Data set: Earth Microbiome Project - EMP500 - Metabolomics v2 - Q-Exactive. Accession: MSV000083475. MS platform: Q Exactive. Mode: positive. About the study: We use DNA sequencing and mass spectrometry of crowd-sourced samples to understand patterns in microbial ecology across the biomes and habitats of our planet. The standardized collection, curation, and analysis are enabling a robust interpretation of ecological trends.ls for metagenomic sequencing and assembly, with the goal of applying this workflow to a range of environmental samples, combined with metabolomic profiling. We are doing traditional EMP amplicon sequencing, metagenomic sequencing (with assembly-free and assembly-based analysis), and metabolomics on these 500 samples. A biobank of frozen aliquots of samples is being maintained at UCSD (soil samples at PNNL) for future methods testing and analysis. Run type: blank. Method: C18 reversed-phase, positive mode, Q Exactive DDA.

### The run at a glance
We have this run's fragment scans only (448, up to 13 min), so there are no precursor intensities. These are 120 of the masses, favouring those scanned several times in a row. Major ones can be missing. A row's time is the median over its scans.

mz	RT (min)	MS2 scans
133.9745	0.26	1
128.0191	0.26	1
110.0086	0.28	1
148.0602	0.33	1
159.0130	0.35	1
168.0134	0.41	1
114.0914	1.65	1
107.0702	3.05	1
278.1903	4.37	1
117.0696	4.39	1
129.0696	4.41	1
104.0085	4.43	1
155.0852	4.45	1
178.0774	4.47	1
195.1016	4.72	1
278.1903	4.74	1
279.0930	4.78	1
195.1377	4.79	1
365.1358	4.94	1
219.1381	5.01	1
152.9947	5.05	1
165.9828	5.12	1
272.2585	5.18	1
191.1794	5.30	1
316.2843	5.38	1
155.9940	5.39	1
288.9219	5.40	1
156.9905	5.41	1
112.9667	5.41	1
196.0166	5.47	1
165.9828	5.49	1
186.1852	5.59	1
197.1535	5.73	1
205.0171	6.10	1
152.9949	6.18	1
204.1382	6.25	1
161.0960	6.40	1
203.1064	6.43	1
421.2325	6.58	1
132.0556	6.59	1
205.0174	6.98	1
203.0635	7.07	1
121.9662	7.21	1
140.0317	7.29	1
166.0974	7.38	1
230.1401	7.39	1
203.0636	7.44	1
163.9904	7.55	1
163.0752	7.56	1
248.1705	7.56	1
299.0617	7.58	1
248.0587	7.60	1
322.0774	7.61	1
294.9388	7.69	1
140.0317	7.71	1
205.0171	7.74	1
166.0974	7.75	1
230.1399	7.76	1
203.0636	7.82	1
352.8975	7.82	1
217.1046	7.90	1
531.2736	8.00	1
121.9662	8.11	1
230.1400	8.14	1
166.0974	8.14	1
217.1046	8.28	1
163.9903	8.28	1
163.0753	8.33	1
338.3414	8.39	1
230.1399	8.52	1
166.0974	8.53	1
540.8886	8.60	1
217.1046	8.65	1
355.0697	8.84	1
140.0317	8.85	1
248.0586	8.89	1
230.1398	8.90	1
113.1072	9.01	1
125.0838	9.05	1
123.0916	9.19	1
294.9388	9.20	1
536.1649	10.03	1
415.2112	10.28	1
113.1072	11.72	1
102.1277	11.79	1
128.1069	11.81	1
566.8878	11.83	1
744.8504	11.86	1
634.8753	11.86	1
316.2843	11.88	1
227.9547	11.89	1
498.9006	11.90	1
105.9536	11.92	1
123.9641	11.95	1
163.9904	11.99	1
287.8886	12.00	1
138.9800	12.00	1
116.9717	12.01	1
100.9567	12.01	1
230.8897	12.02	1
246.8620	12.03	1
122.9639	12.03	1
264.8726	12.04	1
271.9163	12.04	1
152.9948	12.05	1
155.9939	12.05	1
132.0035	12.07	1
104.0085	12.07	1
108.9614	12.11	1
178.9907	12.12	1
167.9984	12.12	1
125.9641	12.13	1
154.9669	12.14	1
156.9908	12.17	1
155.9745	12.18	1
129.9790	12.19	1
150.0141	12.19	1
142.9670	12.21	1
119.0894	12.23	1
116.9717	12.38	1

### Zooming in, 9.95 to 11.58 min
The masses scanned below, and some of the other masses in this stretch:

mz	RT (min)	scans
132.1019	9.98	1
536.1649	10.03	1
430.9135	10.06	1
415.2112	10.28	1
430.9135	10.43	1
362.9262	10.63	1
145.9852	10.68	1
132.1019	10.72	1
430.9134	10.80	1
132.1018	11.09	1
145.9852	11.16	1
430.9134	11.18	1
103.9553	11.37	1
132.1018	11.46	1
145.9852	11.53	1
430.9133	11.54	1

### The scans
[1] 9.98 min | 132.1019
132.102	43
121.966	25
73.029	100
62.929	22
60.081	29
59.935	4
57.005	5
C6H14NO2+; most likely C6H14NO2 as [M]+. No structure assigned. Class: Organonitrogen compounds.
Chance of each structure: 26% 2-formyloxyethyl(trimethyl)azanium, C[N+](C)(C)CCOC=O as [M]+; 11% Beta-alanine betaine, C[N+](C)(C)CCC(=O)[O-] as [M+H]+; 63% none of these
Peak assignments: m/z 60.081 C3H10N+; m/z 73.029 C3H5O2+; m/z 132.102 C6H14NO2+ precursor

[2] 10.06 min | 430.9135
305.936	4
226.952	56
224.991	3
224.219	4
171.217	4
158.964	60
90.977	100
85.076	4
Likely salt cluster ion.

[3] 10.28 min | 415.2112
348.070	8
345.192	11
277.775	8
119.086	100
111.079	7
Composition C24H31O6+; not identified further.
Peak assignments: m/z 119.086 C9H11+

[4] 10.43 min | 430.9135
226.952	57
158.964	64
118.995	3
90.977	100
Likely salt cluster ion.

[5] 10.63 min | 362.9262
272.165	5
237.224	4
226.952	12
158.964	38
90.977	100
Likely salt cluster ion.

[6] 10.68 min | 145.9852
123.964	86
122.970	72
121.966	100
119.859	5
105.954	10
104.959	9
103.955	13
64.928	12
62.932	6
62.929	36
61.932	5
Likely inorganic or metal-containing ion.

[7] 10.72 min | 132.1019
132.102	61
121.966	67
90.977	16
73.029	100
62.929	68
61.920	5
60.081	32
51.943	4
C6H14NO2+; most likely C6H14NO2 as [M]+. No structure assigned.

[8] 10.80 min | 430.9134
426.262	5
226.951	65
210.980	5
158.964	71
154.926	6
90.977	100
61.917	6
Likely salt cluster ion.

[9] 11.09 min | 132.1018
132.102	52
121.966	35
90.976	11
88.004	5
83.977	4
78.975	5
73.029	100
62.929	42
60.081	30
C6H14NO2+; most likely C6H14NO2 as [M]+. No structure assigned. Class: Organonitrogen compounds.
Chance of each structure: 32% 2-formyloxyethyl(trimethyl)azanium, C[N+](C)(C)CCOC=O as [M]+; 11% Beta-alanine betaine, C[N+](C)(C)CCC(=O)[O-] as [M+H]+; 57% none of these
Peak assignments: m/z 60.081 C3H10N+; m/z 73.029 C3H5O2+; m/z 132.102 C6H14NO2+ precursor

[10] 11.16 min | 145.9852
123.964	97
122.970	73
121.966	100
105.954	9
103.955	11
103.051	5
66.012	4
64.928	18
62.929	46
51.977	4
Likely inorganic or metal-containing ion.

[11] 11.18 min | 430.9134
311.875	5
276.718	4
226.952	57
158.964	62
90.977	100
Likely salt cluster ion.

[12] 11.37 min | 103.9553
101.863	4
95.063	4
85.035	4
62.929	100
Likely inorganic or metal-containing ion.

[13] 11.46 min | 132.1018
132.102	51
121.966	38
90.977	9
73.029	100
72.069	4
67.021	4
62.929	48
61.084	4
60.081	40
C6H14NO2+; most likely C6H14NO2 as [M]+. No structure assigned.
Chance of each structure: 32% 2-formyloxyethyl(trimethyl)azanium, C[N+](C)(C)CCOC=O as [M]+; 11% Beta-alanine betaine, C[N+](C)(C)CCC(=O)[O-] as [M+H]+; 57% none of these
Peak assignments: m/z 60.081 C3H10N+; m/z 73.029 C3H5O2+; m/z 132.102 C6H14NO2+ precursor

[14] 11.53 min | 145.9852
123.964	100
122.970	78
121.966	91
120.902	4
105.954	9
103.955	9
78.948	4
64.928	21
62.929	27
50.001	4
Likely inorganic or metal-containing ion.

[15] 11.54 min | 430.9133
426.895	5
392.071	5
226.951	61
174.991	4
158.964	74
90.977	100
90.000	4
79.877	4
Likely salt cluster ion.

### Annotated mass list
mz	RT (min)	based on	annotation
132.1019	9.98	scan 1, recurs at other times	probably C6H14NO2 [M]+ (perhaps background, or a peak's tail)
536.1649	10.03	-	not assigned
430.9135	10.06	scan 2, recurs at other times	probably a salt cluster ion (perhaps background, or a peak's tail)
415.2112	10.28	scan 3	C24H31O6+
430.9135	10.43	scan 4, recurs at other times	probably a salt cluster ion (perhaps background, or a peak's tail)
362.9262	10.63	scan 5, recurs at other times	probably a salt cluster ion (perhaps background, or a peak's tail)
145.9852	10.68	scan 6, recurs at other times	probably an inorganic or metal-containing ion (perhaps background, or a peak's tail)
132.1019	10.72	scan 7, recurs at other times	probably C6H14NO2 [M]+ (perhaps background, or a peak's tail)
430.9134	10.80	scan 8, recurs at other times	probably a salt cluster ion (perhaps background, or a peak's tail)
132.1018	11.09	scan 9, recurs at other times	probably C6H14NO2 [M]+ (perhaps background, or a peak's tail)
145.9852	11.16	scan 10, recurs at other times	probably an inorganic or metal-containing ion (perhaps background, or a peak's tail)
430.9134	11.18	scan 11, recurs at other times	probably a salt cluster ion (perhaps background, or a peak's tail)
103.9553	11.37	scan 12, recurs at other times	probably an inorganic or metal-containing ion (perhaps background, or a peak's tail)
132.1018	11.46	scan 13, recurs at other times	probably C6H14NO2 [M]+ (perhaps background, or a peak's tail)
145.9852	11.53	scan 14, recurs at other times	probably an inorganic or metal-containing ion (perhaps background, or a peak's tail)
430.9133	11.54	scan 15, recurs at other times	probably a salt cluster ion (perhaps background, or a peak's tail)